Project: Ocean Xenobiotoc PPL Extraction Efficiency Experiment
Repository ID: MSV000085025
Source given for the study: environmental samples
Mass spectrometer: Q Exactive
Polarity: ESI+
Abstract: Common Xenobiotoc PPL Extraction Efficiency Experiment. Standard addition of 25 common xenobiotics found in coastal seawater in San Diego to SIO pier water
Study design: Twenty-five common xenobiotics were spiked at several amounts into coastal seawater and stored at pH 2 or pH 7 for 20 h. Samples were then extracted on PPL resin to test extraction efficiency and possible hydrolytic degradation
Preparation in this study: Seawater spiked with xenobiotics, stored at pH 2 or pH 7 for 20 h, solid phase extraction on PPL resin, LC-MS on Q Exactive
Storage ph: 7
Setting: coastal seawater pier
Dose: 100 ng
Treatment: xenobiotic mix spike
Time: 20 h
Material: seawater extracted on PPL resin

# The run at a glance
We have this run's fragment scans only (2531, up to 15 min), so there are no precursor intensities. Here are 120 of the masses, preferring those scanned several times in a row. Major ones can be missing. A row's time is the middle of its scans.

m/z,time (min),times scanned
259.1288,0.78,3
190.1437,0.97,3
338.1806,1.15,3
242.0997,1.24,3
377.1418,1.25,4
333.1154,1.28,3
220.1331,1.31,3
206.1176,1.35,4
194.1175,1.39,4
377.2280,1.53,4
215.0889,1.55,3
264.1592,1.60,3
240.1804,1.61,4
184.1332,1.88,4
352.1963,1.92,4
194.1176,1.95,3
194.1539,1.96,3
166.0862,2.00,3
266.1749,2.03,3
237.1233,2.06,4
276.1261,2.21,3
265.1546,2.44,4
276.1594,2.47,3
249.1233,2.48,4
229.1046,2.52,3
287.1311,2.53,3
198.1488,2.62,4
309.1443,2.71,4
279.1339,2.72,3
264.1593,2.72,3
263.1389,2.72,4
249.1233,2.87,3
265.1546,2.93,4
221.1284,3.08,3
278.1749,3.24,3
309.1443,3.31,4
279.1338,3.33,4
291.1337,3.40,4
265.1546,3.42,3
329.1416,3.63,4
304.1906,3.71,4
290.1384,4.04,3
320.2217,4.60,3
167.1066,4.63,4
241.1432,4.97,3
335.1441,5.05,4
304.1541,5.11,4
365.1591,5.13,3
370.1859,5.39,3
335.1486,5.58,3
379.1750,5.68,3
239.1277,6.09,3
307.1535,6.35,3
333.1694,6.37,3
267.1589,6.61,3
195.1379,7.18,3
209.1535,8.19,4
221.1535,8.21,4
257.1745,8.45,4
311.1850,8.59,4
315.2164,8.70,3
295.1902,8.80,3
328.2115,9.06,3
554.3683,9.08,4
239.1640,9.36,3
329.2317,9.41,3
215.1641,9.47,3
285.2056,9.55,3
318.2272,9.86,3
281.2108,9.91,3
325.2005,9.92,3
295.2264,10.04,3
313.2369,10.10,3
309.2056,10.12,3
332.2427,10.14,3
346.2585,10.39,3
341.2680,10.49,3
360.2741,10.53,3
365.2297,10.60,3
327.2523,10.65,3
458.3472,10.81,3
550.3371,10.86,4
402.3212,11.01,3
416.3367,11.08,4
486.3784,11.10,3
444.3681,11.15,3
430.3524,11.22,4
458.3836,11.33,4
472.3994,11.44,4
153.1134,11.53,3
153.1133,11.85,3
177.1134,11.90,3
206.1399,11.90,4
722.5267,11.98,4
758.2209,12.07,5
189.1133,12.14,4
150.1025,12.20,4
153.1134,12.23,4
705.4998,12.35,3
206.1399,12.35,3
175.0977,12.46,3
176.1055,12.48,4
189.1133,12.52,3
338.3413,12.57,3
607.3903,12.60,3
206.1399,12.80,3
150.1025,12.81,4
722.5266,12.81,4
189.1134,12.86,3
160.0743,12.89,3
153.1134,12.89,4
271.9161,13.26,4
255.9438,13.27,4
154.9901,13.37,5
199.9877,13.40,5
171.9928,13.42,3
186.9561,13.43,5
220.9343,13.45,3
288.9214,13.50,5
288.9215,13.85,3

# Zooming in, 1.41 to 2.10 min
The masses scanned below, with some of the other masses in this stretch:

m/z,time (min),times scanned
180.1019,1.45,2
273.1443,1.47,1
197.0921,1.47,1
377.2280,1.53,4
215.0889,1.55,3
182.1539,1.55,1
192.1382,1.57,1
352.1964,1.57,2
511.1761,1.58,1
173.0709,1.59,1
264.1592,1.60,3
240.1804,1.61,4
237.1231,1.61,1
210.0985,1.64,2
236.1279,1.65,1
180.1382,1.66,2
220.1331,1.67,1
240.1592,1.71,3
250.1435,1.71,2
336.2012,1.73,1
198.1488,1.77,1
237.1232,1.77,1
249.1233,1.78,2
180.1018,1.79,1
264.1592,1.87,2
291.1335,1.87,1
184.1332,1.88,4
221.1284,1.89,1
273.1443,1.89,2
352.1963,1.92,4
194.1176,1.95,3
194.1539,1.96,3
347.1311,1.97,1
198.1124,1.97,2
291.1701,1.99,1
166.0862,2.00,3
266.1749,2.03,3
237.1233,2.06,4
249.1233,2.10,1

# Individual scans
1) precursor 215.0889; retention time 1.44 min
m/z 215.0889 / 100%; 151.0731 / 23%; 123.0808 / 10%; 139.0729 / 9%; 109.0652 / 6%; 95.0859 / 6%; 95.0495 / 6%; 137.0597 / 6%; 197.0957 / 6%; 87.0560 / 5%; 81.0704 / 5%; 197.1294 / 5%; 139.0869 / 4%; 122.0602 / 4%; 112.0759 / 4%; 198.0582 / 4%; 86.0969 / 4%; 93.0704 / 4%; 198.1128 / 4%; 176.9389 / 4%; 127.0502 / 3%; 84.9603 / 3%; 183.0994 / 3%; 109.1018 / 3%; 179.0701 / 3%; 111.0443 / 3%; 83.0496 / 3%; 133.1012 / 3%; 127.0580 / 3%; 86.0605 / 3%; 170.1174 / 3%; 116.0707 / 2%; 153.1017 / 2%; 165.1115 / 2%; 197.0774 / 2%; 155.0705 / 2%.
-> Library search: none. No formula scored well. Neutral losses: CH2O2 + H2O to 151.0731. Fragments with one fitting formula: 139.0869 C7H11N2O+, 122.0602 C7H8NO+, 112.0759 C6H10NO+, 86.0605 C4H8NO+.

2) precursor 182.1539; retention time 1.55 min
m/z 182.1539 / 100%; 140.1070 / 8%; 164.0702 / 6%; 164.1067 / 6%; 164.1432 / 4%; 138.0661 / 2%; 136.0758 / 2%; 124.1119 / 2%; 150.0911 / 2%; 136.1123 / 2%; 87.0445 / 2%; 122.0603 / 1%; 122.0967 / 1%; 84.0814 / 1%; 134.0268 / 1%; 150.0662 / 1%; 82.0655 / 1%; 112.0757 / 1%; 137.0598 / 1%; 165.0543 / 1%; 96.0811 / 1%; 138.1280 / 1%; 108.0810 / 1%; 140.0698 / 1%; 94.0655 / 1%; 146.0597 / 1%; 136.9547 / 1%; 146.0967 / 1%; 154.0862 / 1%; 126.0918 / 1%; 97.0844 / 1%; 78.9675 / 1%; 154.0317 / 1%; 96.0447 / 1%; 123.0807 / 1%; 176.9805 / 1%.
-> Tentative composition C11H20NO+.

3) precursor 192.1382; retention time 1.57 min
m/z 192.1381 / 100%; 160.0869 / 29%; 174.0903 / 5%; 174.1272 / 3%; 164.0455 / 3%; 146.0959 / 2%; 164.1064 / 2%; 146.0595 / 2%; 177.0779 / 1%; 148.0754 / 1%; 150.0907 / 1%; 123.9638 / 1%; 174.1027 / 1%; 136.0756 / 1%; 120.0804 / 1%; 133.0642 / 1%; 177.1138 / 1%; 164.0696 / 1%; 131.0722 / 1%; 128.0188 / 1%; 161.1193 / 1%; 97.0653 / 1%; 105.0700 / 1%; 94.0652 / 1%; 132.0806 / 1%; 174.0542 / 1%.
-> Composition C12H18NO+; not identified further. This scan alone may not settle the call.

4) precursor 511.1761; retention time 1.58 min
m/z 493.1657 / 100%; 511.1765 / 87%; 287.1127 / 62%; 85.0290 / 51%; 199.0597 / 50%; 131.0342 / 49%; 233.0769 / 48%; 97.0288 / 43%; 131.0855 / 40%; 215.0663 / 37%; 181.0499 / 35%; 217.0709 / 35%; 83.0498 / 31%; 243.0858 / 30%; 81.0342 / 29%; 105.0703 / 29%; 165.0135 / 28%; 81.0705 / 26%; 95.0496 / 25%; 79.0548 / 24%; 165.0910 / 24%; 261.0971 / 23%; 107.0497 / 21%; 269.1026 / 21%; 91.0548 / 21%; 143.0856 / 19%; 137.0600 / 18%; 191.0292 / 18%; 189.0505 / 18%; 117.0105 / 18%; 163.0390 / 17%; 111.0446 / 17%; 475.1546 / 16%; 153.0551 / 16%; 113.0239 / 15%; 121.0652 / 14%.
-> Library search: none. No formula scored well. Fragments with one fitting formula: 153.0551 C8H9O3+, 143.0856 C11H11+, 137.0600 C8H9O2+, 131.0855 C10H11+, 131.0342 C5H7O4+, 121.0652 C8H9O+, 113.0239 C5H5O3+, 111.0446 C6H7O2+, 107.0497 C7H7O+, 105.0703 C8H9+, 97.0288 C5H5O2+, 95.0496 C6H7O+, 91.0548 C7H7+, 85.0290 C4H5O2+, 83.0498 C5H7O+, 81.0705 C6H9+, 79.0548 C6H7+.

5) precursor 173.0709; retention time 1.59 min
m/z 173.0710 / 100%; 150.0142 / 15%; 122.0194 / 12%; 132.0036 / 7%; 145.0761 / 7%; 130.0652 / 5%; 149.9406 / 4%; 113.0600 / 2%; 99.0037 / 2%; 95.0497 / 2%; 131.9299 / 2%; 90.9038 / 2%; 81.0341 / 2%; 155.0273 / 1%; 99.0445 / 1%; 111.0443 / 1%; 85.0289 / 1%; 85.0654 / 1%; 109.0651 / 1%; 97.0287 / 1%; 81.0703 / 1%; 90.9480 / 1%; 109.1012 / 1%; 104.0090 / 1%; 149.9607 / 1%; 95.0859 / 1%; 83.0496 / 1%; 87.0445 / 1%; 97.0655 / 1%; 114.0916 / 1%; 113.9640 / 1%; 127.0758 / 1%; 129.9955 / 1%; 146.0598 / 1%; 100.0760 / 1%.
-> Tentative composition C10H9N2O+. The call may need more than this one scan.

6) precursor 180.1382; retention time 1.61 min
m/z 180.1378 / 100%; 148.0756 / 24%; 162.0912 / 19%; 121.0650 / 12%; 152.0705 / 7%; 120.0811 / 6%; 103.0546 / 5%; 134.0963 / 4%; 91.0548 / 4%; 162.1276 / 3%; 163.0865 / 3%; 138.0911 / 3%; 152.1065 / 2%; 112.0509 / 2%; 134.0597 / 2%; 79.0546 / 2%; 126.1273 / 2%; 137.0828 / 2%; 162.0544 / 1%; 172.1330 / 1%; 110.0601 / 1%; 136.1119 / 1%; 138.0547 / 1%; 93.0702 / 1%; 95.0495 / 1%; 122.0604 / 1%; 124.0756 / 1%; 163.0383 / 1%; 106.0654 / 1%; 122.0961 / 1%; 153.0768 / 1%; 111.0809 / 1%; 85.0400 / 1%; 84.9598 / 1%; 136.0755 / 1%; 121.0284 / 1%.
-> Composition C11H18NO+; not identified further.

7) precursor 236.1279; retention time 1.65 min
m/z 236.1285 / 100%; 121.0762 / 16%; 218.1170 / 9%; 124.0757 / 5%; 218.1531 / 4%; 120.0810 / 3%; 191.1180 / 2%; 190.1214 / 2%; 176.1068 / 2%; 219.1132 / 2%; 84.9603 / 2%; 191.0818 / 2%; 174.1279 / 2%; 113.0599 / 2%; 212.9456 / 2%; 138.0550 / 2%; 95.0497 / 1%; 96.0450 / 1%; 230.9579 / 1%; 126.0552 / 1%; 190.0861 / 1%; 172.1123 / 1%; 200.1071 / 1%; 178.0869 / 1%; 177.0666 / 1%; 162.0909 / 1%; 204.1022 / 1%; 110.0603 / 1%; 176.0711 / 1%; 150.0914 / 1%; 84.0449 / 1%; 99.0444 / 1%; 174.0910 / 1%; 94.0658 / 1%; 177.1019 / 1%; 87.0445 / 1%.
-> Composition C13H18NO3+; not identified further.

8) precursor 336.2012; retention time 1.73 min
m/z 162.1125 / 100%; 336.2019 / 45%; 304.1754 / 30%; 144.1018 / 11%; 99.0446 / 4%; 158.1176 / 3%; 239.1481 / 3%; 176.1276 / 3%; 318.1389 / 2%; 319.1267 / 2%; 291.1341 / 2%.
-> C15H30NO7+; most likely C15H29NO7 as [M+H]+. No structure assigned.
Peaks:
  336.2019 C15H30NO7+ precursor
  304.1754 C14H26NO6+ loss of CH4O
  162.1125 C7H16NO3+ loss of C8H14O4
  144.1018 C7H14NO2+ loss of C8H16O5

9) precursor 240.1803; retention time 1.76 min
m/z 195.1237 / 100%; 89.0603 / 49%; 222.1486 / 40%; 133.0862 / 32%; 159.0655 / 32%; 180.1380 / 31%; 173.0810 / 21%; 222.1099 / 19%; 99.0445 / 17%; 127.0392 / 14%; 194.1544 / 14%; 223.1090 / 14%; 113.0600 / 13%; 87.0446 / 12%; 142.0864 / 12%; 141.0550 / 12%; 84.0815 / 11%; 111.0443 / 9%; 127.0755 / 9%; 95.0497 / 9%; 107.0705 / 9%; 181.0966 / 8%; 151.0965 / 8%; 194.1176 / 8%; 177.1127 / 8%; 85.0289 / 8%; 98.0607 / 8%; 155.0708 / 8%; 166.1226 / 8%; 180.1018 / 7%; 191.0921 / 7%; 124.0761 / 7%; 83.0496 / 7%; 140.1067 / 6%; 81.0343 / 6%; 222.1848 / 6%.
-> Composition C10H26NO5+; not identified further. This scan alone may not settle the call.

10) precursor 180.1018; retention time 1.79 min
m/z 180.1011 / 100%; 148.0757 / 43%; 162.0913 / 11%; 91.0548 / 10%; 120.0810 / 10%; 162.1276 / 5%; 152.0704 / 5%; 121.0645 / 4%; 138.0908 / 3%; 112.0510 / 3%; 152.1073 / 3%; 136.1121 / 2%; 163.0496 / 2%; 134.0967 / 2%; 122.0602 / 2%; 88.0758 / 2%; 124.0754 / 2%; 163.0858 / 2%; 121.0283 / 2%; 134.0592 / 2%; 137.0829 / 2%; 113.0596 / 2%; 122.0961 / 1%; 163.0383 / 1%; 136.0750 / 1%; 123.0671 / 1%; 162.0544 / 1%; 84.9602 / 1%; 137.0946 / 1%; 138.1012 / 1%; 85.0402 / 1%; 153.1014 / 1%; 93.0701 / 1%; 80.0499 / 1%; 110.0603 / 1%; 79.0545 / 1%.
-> C10H14NO2+; most likely C10H13NO2 as [M+H]+. No structure assigned.
Peaks:
  180.1011 C10H14NO2+ precursor
  162.0913 C10H12NO+ loss of H2O
  152.1073 C9H14NO+ loss of CO
  152.0704 C8H10NO2+ loss of C2H4
  148.0757 C9H10NO+ loss of CH4O
  138.0908 C8H12NO+ loss of C2H2O
  136.1121 C9H14N+ loss of CO2
  134.0967 C9H12N+ loss of CH2O2
  124.0754 C7H10NO+ loss of C3H4O
  122.0602 C7H8NO+ loss of C3H6O
  121.0645 C8H9O+ loss of C2H5NO
  121.0283 C7H5O2+ loss of C3H9N
  120.0810 C8H10N+ loss of C2H4O2
  91.0548 C7H7+ loss of C3H7NO2
  88.0758 C4H10NO+ loss of C6H4O

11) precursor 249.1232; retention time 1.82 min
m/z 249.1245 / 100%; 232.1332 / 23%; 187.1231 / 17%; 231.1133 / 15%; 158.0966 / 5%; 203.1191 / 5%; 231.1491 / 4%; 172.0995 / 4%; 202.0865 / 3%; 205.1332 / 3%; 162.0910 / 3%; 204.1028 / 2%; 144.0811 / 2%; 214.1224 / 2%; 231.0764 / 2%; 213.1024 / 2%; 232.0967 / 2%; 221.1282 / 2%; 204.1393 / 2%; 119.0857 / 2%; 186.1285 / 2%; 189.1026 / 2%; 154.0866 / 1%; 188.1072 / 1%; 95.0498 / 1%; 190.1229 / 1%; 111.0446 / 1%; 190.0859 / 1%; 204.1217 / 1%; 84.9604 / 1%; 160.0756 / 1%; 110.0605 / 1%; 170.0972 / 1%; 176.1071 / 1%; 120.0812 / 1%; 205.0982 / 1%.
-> C13H17N2O3+; most likely C13H16N2O3 as [M+H]+. No structure assigned.
Peaks:
  249.1245 C13H17N2O3+ precursor
  232.0967 C13H14NO3+ loss of NH3
  231.1133 C13H15N2O2+ loss of H2O
  221.1282 C12H17N2O2+ loss of CO
  213.1024 C13H13N2O+ loss of 2 H2O
  205.1332 C12H17N2O+ loss of CO2
  205.0982 C11H13N2O2+ loss of C2H4O
  204.1028 C12H14NO2+ loss of CH3NO
  203.1191 C12H15N2O+ loss of CH2O2
  202.0865 C12H12NO2+ loss of CH5NO
  190.1229 C12H16NO+ loss of CHNO2
  190.0859 C11H12NO2+ loss of C2H5NO
  189.1026 C11H13N2O+ loss of C2H4O2
  188.1072 C12H14NO+ loss of CH3NO2
  187.1231 C12H15N2+ loss of CH2O3
  176.1071 C11H14NO+ loss of C2H3NO2
  172.0995 C11H12N2+•
  170.0972 C12H12N+ loss of CH5NO3
  162.0910 C10H12NO+ loss of C3H5NO2
  160.0756 C10H10NO+ loss of C3H7NO2
  158.0966 C11H12N+ loss of C2H5NO3
  154.0866 C8H12NO2+ loss of C5H5NO
  144.0811 C10H10N+ loss of C3H7NO3
  120.0812 C8H10N+ loss of C5H7NO3
  119.0857 C9H11+ loss of C4H6N2O3
  111.0446 C6H7O2+ loss of C7H10N2O
  110.0605 C6H8NO+ loss of C7H9NO2
  95.0498 C6H7O+ loss of C7H10N2O2

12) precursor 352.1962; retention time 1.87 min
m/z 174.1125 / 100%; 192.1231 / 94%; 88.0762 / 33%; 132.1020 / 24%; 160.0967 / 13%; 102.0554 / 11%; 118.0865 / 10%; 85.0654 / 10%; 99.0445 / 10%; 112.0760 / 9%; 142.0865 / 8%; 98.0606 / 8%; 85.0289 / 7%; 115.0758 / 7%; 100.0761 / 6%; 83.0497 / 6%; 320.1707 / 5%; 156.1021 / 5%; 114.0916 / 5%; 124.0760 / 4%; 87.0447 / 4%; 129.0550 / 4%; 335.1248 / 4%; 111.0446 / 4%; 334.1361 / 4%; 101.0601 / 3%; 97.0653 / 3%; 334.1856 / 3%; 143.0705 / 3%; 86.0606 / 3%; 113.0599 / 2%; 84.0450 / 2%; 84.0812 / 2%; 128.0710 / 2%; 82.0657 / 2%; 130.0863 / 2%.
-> Composition C15H30NO8+; not identified further.
Peaks:
  320.1707 C14H26NO7+ loss of CH4O
  192.1231 C8H18NO4+ loss of C7H12O4
  174.1125 C8H16NO3+ loss of C7H14O5
  160.0967 C7H14NO3+ loss of C8H16O5
  156.1021 C8H14NO2+ loss of C7H16O6
  142.0865 C7H12NO2+
  132.1020 C6H14NO2+
  124.0760 C7H10NO+
  118.0865 C5H12NO2+
  115.0758 C6H11O2+
  114.0916 C6H12NO+
  112.0760 C6H10NO+
  102.0554 C4H8NO2+
  100.0761 C5H10NO+
  99.0445 C5H7O2+
  98.0606 C5H8NO+
  88.0762 C4H10NO+
  87.0447 C4H7O2+
  85.0654 C5H9O+
  85.0289 C4H5O2+
  83.0497 C5H7O+

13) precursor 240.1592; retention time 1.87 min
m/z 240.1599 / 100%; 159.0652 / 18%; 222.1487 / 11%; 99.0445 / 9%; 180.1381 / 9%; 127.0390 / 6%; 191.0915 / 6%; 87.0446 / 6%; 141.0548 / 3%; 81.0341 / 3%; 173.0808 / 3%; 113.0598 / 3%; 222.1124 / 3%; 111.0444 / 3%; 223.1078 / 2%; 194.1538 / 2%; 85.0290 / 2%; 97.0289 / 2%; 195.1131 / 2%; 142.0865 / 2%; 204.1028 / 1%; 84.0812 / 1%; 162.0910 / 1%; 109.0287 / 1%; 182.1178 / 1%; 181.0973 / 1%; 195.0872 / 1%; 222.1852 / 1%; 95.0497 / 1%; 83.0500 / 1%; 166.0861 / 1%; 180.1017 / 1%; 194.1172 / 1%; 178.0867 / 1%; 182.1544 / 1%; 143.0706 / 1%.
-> Composition C13H22NO3+; not identified further.
Peaks:
  240.1599 C13H22NO3+ precursor
  222.1487 C13H20NO2+ loss of H2O
  194.1538 C12H20NO+ loss of CH2O2
  194.1172 C11H16NO2+ loss of C2H6O
  182.1544 C11H20NO+ loss of C2H2O2
  182.1178 C10H16NO2+ loss of C3H6O
  180.1381 C11H18NO+ loss of C2H4O2
  180.1017 C10H14NO2+ loss of C3H8O
  178.0867 C10H12NO2+
  166.0861 C9H12NO2+ loss of C4H10O
  162.0910 C10H12NO+
  143.0706 C7H11O3+ loss of C6H11N
  142.0865 C7H12NO2+ loss of C6H10O
  141.0548 C7H9O3+ loss of C6H13N
  127.0390 C6H7O3+ loss of C7H15N
  113.0598 C6H9O2+ loss of C7H13NO
  111.0444 C6H7O2+ loss of C7H15NO
  109.0287 C6H5O2+ loss of C7H17NO
  99.0445 C5H7O2+ loss of C8H15NO
  97.0289 C5H5O2+ loss of C8H17NO
  95.0497 C6H7O+ loss of C7H15NO2
  87.0446 C4H7O2+ loss of C9H15NO
  85.0290 C4H5O2+ loss of C9H17NO
  84.0812 C5H10N+ loss of C8H12O3
  83.0500 C5H7O+ loss of C8H15NO2
  81.0341 C5H5O+ loss of C8H17NO2

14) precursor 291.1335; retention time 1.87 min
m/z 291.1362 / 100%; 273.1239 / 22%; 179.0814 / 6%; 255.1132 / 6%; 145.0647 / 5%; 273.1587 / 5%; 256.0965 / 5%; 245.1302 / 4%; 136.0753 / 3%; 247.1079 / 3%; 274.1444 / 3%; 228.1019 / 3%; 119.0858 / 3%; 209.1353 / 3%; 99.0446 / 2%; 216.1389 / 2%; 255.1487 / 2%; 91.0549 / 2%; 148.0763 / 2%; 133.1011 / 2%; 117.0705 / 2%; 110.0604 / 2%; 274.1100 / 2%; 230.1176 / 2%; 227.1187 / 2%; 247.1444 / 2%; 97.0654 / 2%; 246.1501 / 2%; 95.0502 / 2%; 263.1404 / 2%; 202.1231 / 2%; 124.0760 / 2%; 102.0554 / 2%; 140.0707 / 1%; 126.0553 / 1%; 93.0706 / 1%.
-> C15H19N2O4+; most likely C15H18N2O4 as [M+H]+. No structure assigned.
Peaks:
  291.1362 C15H19N2O4+ precursor
  273.1239 C15H17N2O3+ loss of H2O
  263.1404 C14H19N2O3+ loss of CO
  256.0965 C15H14NO3+ loss of H2O + NH3
  255.1132 C15H15N2O2+ loss of 2 H2O
  247.1444 C14H19N2O2+ loss of CO2
  247.1079 C13H15N2O3+ loss of C2H4O
  230.1176 C14H16NO2+ loss of CH3NO2
  228.1019 C14H14NO2+ loss of CH5NO2
  227.1187 C14H15N2O+ loss of CH2O2 + H2O
  216.1389 C14H18NO+ loss of CHNO3
  202.1231 C13H16NO+ loss of C2H3NO3
  179.0814 C9H11N2O2+ loss of C6H8O2
  148.0763 C9H10NO+ loss of C6H9NO3
  145.0647 C10H9O+ loss of C5H10N2O3
  140.0707 C7H10NO2+ loss of C8H9NO2
  136.0753 C8H10NO+ loss of C7H9NO3
  126.0553 C6H8NO2+ loss of C9H11NO2
  124.0760 C7H10NO+ loss of C8H9NO3
  119.0858 C9H11+ loss of C6H8N2O4
  117.0705 C9H9+ loss of C6H10N2O4
  110.0604 C6H8NO+ loss of C9H11NO3
  102.0554 C4H8NO2+ loss of C11H11NO2
  99.0446 C5H7O2+ loss of C10H12N2O2
  97.0654 C6H9O+ loss of C9H10N2O3
  95.0502 C6H7O+ loss of C9H12N2O3
  93.0706 C7H9+ loss of C8H10N2O4
  91.0549 C7H7+

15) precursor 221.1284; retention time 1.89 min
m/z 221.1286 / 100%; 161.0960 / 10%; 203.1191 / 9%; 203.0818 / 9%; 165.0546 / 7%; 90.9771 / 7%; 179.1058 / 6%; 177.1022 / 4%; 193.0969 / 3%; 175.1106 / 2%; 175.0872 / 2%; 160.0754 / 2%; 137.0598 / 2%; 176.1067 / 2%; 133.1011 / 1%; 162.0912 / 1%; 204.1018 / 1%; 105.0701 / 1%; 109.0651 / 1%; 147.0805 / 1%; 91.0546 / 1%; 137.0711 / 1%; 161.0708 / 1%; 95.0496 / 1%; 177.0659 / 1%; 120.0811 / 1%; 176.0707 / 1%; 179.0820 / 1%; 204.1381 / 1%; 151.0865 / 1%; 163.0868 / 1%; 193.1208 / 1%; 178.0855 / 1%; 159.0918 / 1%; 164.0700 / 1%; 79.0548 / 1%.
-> Composition C12H17N2O2+; not identified further. This scan alone may not settle the call.
Peaks:
  221.1286 C12H17N2O2+ precursor
  204.1018 C12H14NO2+ loss of NH3
  203.1191 C12H15N2O+ loss of H2O
  193.0969 C10H13N2O2+ loss of C2H4
  179.0820 C9H11N2O2+ loss of C3H6
  177.1022 C10H13N2O+ loss of C2H4O
  177.0659 C9H9N2O2+ loss of C3H8
  176.1067 C11H14NO+ loss of CH3NO
  176.0707 C10H10NO2+ loss of C2H7N
  175.0872 C10H11N2O+ loss of C2H6O
  163.0868 C9H11N2O+ loss of C3H6O
  162.0912 C10H12NO+ loss of C2H5NO
  161.0960 C11H13O+ loss of CH4N2O
  161.0708 C9H9N2O+ loss of C3H8O
  160.0754 C10H10NO+ loss of C2H7NO
  159.0918 C10H11N2+ loss of C2H6O2
  151.0865 C8H11N2O+ loss of C4H6O
  147.0805 C10H11O+ loss of C2H6N2O
  137.0711 C7H9N2O+ loss of C5H8O
  137.0598 C8H9O2+ loss of C4H8N2
  120.0811 C8H10N+ loss of C4H7NO2
  109.0651 C7H9O+ loss of C5H8N2O
  105.0701 C8H9+ loss of C4H8N2O2
  95.0496 C6H7O+ loss of C6H10N2O
  91.0546 C7H7+ loss of C5H10N2O2
  79.0548 C6H7+ loss of C6H10N2O2

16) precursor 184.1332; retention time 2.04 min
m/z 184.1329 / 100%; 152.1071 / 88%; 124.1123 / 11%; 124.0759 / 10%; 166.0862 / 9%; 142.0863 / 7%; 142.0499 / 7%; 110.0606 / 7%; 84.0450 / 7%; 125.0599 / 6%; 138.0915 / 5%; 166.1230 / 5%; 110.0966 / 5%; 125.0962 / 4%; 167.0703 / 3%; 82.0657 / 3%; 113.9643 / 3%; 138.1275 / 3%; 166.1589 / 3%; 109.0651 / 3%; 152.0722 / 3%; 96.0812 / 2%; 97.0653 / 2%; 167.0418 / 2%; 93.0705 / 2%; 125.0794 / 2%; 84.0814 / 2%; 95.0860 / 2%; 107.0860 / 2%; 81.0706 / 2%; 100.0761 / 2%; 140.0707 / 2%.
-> Composition C10H18NO2+; not identified further.
Peaks:
  184.1329 C10H18NO2+ precursor
  166.1230 C10H16NO+ loss of H2O
  152.1071 C9H14NO+ loss of CH4O
  142.0863 C7H12NO2+ loss of C3H6
  138.0915 C8H12NO+ loss of C2H6O
  125.0962 C8H13O+ loss of C2H5NO
  125.0599 C7H9O2+ loss of C3H9N
  124.1123 C8H14N+ loss of C2H4O2
  124.0759 C7H10NO+ loss of C3H8O
  110.0966 C7H12N+ loss of C3H6O2
  110.0606 C6H8NO+ loss of C4H10O
  84.0450 C4H6NO+ loss of C6H12O

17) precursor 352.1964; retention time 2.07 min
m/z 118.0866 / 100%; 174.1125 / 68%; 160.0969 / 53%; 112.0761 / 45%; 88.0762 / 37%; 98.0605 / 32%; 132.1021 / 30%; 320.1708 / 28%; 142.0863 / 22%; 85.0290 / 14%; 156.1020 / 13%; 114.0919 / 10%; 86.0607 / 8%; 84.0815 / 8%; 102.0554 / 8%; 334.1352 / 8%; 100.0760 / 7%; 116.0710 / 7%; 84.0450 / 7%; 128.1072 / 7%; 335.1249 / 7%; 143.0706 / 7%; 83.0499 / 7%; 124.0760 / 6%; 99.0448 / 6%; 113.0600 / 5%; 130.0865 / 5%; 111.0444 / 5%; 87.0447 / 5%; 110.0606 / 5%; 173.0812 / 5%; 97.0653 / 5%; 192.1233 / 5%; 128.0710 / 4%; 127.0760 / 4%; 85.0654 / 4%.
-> C15H30NO8+; most likely C15H29NO8 as [M+H]+. No structure assigned.
Peaks:
  320.1708 C14H26NO7+ loss of CH4O
  192.1233 C8H18NO4+ loss of C7H12O4
  174.1125 C8H16NO3+ loss of C7H14O5
  173.0812 C8H13O4+ loss of C7H17NO4
  160.0969 C7H14NO3+ loss of C8H16O5
  156.1020 C8H14NO2+ loss of C7H16O6
  143.0706 C7H11O3+
  142.0863 C7H12NO2+
  132.1021 C6H14NO2+
  130.0865 C6H12NO2+
  128.1072 C7H14NO+
  128.0710 C6H10NO2+
  127.0760 C7H11O2+
  124.0760 C7H10NO+
  118.0866 C5H12NO2+
  116.0710 C5H10NO2+
  114.0919 C6H12NO+
  113.0600 C6H9O2+
  112.0761 C6H10NO+
  111.0444 C6H7O2+
  110.0606 C6H8NO+
  102.0554 C4H8NO2+
  100.0760 C5H10NO+
  99.0448 C5H7O2+
  98.0605 C5H8NO+
  97.0653 C6H9O+
  88.0762 C4H10NO+
  87.0447 C4H7O2+
  86.0607 C4H8NO+
  85.0290 C4H5O2+
  84.0815 C5H10N+
  84.0450 C4H6NO+
  83.0499 C5H7O+

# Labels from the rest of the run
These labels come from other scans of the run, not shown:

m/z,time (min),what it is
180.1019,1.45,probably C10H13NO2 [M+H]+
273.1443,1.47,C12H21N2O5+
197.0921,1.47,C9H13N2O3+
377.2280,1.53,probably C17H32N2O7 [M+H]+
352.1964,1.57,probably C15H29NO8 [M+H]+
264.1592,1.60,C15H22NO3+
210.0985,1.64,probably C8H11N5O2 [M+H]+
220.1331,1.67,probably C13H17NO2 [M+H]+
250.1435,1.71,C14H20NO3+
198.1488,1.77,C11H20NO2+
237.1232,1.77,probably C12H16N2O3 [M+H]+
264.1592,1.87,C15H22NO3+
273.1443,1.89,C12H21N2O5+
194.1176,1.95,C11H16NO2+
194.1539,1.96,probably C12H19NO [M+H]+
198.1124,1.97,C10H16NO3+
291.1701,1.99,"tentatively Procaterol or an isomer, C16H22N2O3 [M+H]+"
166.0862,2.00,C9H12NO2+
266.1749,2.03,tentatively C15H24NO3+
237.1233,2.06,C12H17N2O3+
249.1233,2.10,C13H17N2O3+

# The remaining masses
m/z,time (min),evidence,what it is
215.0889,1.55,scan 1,unknown
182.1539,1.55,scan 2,tentatively C11H20NO+
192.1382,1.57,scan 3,probably C12H18NO+
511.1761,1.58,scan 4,unknown
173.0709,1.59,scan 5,tentatively C10H9N2O+
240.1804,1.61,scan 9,probably C10H26NO5+
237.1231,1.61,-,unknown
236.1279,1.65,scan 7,probably C13H18NO3+
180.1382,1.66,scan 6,probably C11H18NO+
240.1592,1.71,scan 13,C13H22NO3+
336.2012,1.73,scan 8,probably C15H29NO7 [M+H]+
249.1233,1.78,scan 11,probably C13H16N2O3 [M+H]+
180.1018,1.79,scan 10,probably C10H13NO2 [M+H]+
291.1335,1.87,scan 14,probably C15H18N2O4 [M+H]+
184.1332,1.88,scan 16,C10H18NO2+
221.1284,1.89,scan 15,probably C12H17N2O2+
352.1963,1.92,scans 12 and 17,probably C15H29NO8 [M+H]+
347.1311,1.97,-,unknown